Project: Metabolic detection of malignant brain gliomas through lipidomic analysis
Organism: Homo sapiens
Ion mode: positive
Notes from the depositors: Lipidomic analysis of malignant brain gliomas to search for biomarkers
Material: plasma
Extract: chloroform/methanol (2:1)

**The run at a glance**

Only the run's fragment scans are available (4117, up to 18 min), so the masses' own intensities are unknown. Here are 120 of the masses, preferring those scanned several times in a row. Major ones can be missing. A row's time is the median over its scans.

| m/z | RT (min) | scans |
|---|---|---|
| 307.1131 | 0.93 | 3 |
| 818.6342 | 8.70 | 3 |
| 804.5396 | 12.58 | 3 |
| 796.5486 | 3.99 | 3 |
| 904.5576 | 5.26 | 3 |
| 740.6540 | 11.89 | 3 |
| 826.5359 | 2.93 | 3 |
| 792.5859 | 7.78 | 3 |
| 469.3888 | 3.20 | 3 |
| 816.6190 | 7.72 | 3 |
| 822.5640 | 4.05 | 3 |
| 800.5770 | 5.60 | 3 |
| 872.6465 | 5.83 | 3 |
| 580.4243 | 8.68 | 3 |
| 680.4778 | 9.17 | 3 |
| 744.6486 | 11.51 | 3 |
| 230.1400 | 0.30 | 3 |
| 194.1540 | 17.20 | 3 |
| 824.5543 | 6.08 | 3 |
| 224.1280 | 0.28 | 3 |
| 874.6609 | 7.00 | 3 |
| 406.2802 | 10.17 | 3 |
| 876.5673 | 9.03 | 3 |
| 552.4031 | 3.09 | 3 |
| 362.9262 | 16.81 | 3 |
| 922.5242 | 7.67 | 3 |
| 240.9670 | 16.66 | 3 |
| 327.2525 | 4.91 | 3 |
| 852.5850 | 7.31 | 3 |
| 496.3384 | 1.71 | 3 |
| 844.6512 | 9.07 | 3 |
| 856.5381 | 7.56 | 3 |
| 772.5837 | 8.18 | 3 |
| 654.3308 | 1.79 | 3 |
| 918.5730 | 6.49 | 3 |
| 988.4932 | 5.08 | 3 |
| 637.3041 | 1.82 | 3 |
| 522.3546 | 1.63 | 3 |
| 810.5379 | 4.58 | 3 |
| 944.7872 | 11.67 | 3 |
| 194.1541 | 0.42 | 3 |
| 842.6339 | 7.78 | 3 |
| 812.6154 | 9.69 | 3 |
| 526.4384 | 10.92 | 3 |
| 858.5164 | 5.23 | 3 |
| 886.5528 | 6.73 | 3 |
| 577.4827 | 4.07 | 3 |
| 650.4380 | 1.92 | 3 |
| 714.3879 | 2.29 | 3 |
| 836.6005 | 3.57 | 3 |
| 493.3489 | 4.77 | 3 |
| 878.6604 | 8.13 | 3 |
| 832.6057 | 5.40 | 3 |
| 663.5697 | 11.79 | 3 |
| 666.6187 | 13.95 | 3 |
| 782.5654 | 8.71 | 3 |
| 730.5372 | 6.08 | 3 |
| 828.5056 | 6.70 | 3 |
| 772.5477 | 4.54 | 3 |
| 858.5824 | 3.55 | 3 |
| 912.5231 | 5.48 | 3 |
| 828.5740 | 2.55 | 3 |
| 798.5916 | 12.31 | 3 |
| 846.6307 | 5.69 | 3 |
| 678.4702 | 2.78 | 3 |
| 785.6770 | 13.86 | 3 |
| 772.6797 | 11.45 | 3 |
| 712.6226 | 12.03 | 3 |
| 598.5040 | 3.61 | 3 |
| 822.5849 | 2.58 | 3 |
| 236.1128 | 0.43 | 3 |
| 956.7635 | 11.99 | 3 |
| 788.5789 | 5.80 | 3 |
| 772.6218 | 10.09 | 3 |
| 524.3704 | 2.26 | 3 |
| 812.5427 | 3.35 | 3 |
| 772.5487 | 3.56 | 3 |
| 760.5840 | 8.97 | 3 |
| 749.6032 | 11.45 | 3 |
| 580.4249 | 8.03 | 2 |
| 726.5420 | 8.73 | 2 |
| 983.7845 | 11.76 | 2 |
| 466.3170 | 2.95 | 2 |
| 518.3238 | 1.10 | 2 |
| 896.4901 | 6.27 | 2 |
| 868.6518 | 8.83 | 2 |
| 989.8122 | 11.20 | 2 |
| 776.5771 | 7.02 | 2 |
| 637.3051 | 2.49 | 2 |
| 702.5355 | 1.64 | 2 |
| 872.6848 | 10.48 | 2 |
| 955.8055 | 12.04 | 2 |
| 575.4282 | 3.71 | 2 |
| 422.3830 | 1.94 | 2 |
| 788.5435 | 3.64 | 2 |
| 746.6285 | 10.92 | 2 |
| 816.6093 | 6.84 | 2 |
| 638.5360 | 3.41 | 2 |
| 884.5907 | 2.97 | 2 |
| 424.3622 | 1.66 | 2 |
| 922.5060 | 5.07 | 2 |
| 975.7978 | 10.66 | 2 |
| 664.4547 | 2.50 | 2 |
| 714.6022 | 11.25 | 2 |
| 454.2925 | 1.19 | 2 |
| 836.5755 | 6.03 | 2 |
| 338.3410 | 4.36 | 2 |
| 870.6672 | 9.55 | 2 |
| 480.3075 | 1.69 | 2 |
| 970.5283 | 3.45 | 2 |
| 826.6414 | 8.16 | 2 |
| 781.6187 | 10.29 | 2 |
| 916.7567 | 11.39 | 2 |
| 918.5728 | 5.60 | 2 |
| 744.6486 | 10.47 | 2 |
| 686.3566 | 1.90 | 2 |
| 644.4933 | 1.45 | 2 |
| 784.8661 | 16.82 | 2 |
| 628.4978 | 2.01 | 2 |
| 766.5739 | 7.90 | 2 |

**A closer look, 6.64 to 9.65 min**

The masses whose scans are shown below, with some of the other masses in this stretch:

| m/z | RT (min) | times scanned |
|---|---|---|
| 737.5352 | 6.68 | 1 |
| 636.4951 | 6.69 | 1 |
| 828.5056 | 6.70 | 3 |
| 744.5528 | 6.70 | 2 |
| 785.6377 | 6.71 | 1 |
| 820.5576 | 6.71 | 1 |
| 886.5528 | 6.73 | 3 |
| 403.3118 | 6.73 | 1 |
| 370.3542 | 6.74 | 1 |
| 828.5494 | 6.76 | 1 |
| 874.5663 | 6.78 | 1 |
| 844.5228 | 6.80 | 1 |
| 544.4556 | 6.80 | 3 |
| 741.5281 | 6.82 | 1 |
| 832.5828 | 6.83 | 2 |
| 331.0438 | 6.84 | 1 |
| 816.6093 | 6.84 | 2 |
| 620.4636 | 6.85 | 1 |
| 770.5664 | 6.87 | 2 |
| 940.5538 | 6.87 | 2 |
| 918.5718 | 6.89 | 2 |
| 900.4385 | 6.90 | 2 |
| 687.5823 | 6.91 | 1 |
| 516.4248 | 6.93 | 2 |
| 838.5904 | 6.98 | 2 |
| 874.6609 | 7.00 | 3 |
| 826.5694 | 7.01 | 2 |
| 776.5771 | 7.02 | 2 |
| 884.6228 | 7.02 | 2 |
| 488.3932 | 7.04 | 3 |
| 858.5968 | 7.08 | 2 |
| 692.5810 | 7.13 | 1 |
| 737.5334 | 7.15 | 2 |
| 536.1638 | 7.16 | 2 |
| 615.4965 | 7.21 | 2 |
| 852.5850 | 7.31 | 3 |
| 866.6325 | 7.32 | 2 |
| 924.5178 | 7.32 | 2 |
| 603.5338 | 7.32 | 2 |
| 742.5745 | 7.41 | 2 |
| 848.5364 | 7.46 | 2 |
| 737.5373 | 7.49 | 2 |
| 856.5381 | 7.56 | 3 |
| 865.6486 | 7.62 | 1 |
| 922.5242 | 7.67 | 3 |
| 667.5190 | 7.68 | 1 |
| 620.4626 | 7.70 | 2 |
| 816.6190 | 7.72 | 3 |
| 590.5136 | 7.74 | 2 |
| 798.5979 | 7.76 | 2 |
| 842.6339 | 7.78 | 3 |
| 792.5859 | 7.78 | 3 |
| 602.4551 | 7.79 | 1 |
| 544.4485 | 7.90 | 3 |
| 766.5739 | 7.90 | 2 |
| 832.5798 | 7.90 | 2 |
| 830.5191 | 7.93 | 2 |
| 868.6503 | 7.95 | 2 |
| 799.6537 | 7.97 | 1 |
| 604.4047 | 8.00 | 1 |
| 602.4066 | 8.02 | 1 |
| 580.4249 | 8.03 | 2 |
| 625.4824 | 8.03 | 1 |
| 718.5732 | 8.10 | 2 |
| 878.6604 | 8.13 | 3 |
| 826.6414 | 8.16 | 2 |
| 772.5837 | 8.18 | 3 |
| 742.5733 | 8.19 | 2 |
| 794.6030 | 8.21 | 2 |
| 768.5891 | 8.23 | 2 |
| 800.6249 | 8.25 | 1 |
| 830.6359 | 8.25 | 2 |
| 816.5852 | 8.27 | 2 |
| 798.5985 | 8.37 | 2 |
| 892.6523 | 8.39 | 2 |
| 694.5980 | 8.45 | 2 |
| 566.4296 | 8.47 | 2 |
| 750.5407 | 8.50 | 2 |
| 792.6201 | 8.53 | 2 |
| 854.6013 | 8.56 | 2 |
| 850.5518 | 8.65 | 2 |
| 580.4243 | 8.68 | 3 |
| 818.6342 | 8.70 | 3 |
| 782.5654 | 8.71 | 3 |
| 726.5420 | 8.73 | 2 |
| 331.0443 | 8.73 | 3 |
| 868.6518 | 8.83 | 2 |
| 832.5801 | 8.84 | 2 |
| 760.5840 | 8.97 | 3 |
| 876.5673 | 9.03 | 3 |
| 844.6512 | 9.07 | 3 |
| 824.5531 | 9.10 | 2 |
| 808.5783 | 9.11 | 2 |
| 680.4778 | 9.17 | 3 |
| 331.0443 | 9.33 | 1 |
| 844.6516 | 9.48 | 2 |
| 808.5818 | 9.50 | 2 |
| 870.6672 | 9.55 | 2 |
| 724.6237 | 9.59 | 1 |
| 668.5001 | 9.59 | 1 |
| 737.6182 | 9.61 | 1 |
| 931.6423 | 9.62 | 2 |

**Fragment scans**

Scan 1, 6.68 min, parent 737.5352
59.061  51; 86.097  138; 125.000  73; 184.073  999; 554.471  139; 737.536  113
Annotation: Fragments with one fitting formula: 86.097 C5H12N+, 59.061 C2H7N2+. Tentative formulas, best first: C38H79N2O7P2+, score 0.08.

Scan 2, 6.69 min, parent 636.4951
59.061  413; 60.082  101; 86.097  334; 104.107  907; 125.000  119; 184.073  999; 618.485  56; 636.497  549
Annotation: Tentatively the lipid LPC 26:0 (C34H70NO7P, [M+H]+). (p = 0.51).
Peaks: 636.497: precursor; 618.485: C34H69NO6P+; 125.000: C2H6O4P+; 104.107: C5H14NO+; 86.097: C5H12N+; 60.082: C3H10N+

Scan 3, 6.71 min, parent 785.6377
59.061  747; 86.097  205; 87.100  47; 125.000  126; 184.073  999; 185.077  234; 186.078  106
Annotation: Fragments with one fitting formula: 86.097 C5H12N+, 59.061 C2H7N2+.

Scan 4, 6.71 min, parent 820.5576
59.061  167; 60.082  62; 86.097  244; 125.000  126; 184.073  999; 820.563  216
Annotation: Fragments with one fitting formula: 86.097 C5H12N+, 60.082 C3H10N+, 59.061 C2H7N2+.

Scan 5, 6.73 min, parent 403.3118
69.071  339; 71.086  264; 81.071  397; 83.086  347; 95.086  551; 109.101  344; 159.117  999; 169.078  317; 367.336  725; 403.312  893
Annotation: Mass differences fit HCl to 367.336. Fragments with one fitting formula: 159.117 C12H15+, 109.101 C8H13+, 95.086 C7H11+, 83.086 C6H11+, 81.071 C6H9+, 71.086 C5H11+, 69.071 C5H9+. Tentative formulas, best first: C27H44Cl+, score 0.14.

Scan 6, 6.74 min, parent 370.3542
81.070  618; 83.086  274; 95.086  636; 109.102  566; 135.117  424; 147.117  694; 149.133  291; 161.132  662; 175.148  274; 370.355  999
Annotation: Composition C27H45+; not identified further. (p = 0.98) Likely class: Steroids and steroid derivatives. The selected precursor is its M+1 isotope peak.

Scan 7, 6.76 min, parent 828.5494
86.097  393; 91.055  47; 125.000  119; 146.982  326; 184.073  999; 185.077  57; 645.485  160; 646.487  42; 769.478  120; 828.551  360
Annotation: Best ion formula, uncertain: C46H80NNaO8P+. (p = 0.85). Likely class: Glycerophospholipids.
Peaks: 828.551: precursor; 769.478: C43H71NaO8P+; 146.982: C2H5NaO4P+; 91.055: C7H7+; 86.097: C5H12N+

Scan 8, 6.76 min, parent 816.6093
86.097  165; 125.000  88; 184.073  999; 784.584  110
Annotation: Best ion formula, uncertain: C45H87NO9P+.
Peaks: 784.584: C44H83NO8P+; 125.000: C2H6O4P+; 86.097: C5H12N+

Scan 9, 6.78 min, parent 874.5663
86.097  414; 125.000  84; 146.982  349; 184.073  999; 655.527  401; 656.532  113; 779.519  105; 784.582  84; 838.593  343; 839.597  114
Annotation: Mass differences fit HCl to 838.593. Fragments with one fitting formula: 86.097 C5H12N+.

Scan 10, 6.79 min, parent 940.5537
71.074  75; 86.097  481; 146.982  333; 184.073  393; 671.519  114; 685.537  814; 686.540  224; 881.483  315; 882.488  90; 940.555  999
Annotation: Mass differences fit C3H9N to 881.483. Fragments with one fitting formula: 86.097 C5H12N+.

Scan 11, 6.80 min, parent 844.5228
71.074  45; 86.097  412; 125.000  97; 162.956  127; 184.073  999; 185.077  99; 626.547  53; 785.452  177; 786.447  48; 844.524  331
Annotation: Likely the lipid PC 38:6 (C46H80NO8P, [M+K]+). Another ion of the same compound would help confirm this. (p = 0.77).
Peaks: 844.524: precursor; 786.447: C42H70KNO8P+; 785.452: C43H71KO8P+; 162.956: C2H5KO4P+; 86.097: C5H12N+

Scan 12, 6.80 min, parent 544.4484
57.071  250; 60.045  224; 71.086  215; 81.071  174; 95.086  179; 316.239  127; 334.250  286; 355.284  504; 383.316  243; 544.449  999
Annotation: Fragments with one fitting formula: 95.086 C7H11+, 81.071 C6H9+, 71.086 C5H11+, 60.045 C2H6NO+, 57.071 C4H9+. Tentative formulas, best first: C31H63NO4P+, score 0.32.

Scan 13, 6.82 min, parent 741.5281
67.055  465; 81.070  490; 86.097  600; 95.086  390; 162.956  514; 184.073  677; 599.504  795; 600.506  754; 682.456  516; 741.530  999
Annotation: Best ion formula, uncertain: C41H75NO8P+. The selected precursor is its M+1 isotope peak. (p = 0.63)

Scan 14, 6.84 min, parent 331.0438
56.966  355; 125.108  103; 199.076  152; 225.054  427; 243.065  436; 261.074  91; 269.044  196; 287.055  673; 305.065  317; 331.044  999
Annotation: Mass differences fit CO2 to 287.055. Fragments with one fitting formula: 125.108 C7H13N2+. Tentative formulas, best first: C10H12N4O7P+, score 0.11; C11H12ClN4O6+, score 0.10.

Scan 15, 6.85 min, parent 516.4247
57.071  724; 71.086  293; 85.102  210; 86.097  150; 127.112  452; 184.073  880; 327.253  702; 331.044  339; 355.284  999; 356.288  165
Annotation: Fragments with one fitting formula: 86.097 C5H12N+, 85.102 C6H13+, 71.086 C5H11+, 57.071 C4H9+.

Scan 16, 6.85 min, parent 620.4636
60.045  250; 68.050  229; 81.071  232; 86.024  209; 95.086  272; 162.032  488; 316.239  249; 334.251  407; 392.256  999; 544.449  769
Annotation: Fragments with one fitting formula: 95.086 C7H11+, 86.024 C3H4NO2+, 81.071 C6H9+, 68.050 C4H6N+, 60.045 C2H6NO+.

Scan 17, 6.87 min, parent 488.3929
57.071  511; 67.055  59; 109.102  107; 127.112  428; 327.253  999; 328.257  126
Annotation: Best ion formula, uncertain: C27H54NO6+.
Peaks: 327.253: C19H35O4+; 127.112: C8H15O+; 109.102: C8H13+; 67.055: C5H7+; 57.071: C4H9+

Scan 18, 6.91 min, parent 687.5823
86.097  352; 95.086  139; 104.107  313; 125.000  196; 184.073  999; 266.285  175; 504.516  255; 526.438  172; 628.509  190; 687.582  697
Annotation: Best ion formula, uncertain: C39H80N2O5P+. (p = 0.70).
Peaks: 687.582: precursor; 628.509: C36H71NO5P+; 526.438: C31H61NO3P+; 504.516: C34H66NO+; 266.285: C18H36N+; 125.000: C2H6O4P+; 104.107: C5H14NO+; 95.086: C7H11+; 86.097: C5H12N+

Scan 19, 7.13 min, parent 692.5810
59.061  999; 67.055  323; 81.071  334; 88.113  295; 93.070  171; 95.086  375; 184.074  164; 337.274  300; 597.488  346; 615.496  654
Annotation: Fragments with one fitting formula: 95.086 C7H11+, 93.070 C7H9+, 88.113 C5H14N+, 81.071 C6H9+, 67.055 C5H7+, 59.061 C2H7N2+.

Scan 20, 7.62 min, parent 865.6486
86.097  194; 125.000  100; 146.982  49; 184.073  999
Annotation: Tentatively the lipid PC 42:5 (C50H90NO8P, [M+H]+). The selected precursor is its M+1 isotope peak. (p = 0.57)

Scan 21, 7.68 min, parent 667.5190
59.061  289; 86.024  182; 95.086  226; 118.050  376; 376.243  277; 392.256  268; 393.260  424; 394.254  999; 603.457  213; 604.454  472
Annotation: Fragments with one fitting formula: 118.050 C4H8NO3+, 95.086 C7H11+, 86.024 C3H4NO2+, 59.061 C2H7N2+.

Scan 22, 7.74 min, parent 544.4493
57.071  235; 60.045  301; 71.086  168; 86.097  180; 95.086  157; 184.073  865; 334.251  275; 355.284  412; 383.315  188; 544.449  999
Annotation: Tentative formulas, best first: C31H63NO4P+, score 0.73. Top candidate: [M+H]+ of C31H62NO4P. Under C31H63NO4P+: fragments: 334.251 C17H37NO3P+, 95.086 C7H11+, 86.097 C5H12N+, 71.086 C5H11+, 60.045 C2H6NO+, 57.071 C4H9+.

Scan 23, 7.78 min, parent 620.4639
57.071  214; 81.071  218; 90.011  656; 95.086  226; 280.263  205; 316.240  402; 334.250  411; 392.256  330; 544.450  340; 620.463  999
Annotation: Fragments with one fitting formula: 95.086 C7H11+, 81.071 C6H9+, 57.071 C4H9+. Tentative formulas, best first: C35H62N3O6+, score 0.25.

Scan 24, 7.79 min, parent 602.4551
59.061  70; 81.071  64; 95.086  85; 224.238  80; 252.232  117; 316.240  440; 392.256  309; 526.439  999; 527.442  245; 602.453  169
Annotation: Fragments with one fitting formula: 95.086 C7H11+, 81.071 C6H9+, 59.061 C2H7N2+.

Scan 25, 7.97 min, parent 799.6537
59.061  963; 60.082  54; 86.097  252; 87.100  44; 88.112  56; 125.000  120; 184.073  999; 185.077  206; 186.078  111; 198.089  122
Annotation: Fragments with one fitting formula: 88.112 C5H14N+, 86.097 C5H12N+, 60.082 C3H10N+, 59.061 C2H7N2+.

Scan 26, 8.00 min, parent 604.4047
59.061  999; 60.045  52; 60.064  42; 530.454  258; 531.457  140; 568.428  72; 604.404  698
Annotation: Best ion formula, uncertain: C31H58NO10+. This spectrum alone may not be enough to confirm it. Much of the strong signal is not assigned to this ion.

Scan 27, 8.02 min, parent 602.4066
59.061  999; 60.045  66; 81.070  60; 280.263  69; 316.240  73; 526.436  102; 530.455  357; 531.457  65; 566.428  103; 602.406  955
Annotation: Fragments with one fitting formula: 81.070 C6H9+, 60.045 C2H6NO+, 59.061 C2H7N2+.

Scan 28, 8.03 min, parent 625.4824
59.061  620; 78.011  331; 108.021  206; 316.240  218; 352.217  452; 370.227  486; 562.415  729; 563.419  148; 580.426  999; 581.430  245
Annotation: Mass differences fit C2H7N to 580.426. Fragments with one fitting formula: 59.061 C2H7N2+.

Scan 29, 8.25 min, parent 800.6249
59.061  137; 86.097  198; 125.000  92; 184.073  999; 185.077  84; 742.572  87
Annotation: Fragments with one fitting formula: 86.097 C5H12N+, 59.061 C2H7N2+.

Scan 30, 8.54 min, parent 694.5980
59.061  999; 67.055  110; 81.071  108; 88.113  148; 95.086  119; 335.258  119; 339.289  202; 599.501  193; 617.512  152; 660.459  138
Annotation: Best ion formula, uncertain: C42H80NO6+.

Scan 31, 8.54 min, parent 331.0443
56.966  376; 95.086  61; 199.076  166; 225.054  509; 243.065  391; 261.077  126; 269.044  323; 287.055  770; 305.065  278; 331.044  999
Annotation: Mass differences fit CO2 to 287.055. Fragments with one fitting formula: 95.086 C7H11+.

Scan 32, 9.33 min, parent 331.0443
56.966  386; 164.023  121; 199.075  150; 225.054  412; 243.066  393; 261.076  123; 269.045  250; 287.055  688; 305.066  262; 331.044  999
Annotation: Mass differences fit CO2 to 287.055.

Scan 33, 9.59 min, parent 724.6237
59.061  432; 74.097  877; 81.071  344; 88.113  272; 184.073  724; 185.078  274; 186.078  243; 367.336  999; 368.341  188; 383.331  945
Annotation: Fragments with one fitting formula: 88.113 C5H14N+, 81.071 C6H9+, 74.097 C4H12N+, 59.061 C2H7N2+.

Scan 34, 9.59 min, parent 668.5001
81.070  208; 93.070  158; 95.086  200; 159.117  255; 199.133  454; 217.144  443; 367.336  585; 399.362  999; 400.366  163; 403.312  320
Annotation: Fragments with one fitting formula: 159.117 C12H15+, 95.086 C7H11+, 93.070 C7H9+, 81.070 C6H9+.

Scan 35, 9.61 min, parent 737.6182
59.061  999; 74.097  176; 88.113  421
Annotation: Fragments with one fitting formula: 88.113 C5H14N+, 74.097 C4H12N+, 59.061 C2H7N2+. Tentative formulas, best first: C47H81N2O4+, score 0.11.

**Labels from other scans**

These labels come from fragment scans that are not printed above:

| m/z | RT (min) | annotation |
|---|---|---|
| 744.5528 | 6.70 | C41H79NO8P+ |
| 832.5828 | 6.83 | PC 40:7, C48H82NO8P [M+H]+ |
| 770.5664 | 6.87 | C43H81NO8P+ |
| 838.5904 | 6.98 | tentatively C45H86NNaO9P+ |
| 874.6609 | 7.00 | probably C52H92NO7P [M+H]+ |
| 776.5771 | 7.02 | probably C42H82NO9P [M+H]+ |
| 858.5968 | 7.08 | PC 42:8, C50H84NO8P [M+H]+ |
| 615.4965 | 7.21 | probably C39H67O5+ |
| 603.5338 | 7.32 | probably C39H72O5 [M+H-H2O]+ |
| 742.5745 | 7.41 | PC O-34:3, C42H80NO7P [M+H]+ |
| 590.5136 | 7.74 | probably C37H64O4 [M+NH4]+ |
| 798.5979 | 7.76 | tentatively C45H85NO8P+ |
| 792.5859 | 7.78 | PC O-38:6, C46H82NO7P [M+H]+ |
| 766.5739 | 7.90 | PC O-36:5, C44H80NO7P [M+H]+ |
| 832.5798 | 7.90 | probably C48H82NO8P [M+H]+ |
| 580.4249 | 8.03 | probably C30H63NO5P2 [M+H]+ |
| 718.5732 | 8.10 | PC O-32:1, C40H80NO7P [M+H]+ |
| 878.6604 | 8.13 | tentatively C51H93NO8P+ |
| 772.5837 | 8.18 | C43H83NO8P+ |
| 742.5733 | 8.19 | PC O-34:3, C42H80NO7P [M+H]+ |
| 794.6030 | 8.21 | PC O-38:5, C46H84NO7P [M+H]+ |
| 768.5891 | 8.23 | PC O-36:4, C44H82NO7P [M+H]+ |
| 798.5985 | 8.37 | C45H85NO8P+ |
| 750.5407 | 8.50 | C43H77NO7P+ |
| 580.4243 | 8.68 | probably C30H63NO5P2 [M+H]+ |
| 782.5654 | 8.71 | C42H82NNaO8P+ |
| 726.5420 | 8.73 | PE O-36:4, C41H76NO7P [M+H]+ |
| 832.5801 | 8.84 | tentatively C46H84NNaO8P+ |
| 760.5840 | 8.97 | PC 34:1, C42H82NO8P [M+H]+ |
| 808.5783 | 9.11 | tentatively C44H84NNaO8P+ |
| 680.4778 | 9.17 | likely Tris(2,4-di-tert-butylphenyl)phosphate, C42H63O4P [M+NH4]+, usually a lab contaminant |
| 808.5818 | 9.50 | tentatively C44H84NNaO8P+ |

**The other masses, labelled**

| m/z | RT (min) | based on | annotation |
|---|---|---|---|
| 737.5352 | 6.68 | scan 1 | unknown |
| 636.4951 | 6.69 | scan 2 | tentatively LPC 26:0, C34H70NO7P [M+H]+ |
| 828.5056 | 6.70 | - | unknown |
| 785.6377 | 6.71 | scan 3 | unknown |
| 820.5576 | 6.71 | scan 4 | unknown |
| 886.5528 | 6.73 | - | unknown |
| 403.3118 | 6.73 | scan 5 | unknown |
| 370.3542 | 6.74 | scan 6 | perhaps an isotope peak of C27H45+ |
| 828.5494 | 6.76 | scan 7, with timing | probably [M+Na]+ of the molecule that gives 844.5228 (likely PC 38:6) |
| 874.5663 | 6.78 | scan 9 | unknown |
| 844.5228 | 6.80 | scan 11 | likely PC 38:6, C46H80NO8P [M+K]+ |
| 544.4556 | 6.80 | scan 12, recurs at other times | unknown (perhaps background, or a peak's tail) |
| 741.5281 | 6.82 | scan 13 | perhaps an isotope peak of C41H75NO8P+ |
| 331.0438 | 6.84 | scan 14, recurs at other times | unknown (perhaps background, or a peak's tail) |
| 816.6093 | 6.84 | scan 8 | tentatively C45H87NO9P+ |
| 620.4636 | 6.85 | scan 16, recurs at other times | unknown (perhaps background, or a peak's tail) |
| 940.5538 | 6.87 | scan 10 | unknown |
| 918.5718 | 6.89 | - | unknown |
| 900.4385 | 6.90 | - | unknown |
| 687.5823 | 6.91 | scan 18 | tentatively C39H80N2O5P+ |
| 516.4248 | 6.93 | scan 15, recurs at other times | unknown (perhaps background, or a peak's tail) |
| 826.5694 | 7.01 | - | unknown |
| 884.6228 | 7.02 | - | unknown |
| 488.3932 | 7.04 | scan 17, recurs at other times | tentatively C27H54NO6+ (perhaps background, or a peak's tail) |
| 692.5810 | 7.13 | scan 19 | unknown |
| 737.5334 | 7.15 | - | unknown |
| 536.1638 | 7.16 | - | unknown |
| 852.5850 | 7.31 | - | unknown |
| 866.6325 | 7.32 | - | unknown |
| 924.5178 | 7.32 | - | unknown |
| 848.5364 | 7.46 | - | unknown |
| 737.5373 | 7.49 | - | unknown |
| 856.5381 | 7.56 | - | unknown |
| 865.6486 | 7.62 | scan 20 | perhaps an isotope peak of C50H91NO8P+ |
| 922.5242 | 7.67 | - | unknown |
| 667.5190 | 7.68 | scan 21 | unknown |
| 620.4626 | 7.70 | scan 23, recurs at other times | unknown (perhaps background, or a peak's tail) |
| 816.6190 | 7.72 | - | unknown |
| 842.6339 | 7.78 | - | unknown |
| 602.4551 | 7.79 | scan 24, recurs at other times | unknown (perhaps background, or a peak's tail) |
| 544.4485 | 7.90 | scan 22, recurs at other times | unknown (perhaps background, or a peak's tail) |
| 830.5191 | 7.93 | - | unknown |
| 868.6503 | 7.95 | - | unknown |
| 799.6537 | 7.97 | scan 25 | unknown |
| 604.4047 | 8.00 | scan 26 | tentatively C31H58NO10+ (the spectrum may be mixed) |
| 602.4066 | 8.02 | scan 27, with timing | probably [M+Na]+ of the molecule that gives 580.4249 (C30H63NO5P2) |
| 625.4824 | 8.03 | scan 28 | unknown |
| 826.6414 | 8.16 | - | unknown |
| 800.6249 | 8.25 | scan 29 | unknown |
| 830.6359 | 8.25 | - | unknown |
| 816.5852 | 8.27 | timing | probably [M+Na]+ of the molecule that gives 794.6030 (PC O-38:5) |
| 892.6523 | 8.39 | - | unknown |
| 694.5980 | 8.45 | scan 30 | tentatively C42H80NO6+ |
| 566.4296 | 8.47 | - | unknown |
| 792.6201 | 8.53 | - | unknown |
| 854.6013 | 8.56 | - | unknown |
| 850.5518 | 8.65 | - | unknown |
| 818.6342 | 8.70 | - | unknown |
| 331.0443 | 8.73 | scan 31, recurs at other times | unknown (perhaps background, or a peak's tail) |
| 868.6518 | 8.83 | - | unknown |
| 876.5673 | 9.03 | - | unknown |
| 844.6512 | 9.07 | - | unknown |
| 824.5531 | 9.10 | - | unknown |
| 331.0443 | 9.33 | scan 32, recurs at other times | unknown (perhaps background, or a peak's tail) |
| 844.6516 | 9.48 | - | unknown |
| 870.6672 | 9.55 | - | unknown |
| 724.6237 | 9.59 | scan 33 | unknown |
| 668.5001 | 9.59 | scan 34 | unknown |
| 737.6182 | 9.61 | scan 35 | unknown |
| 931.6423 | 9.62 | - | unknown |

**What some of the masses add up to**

- At 6.80 min, 2 masses probably come from one molecule, likely PC 38:6 (C46H80NO8P): 844.5228 [M+K]+ and 828.5494 [M+Na]+.
- At 8.03 min, 2 masses probably come from one molecule, C30H63NO5P2: 580.4249 [M+H]+ and 602.4066 [M+Na]+.
- At 8.21 min, 2 masses probably come from one molecule, PC O-38:5 (C46H84NO7P): 794.6030 [M+H]+ and 816.5852 [M+Na]+.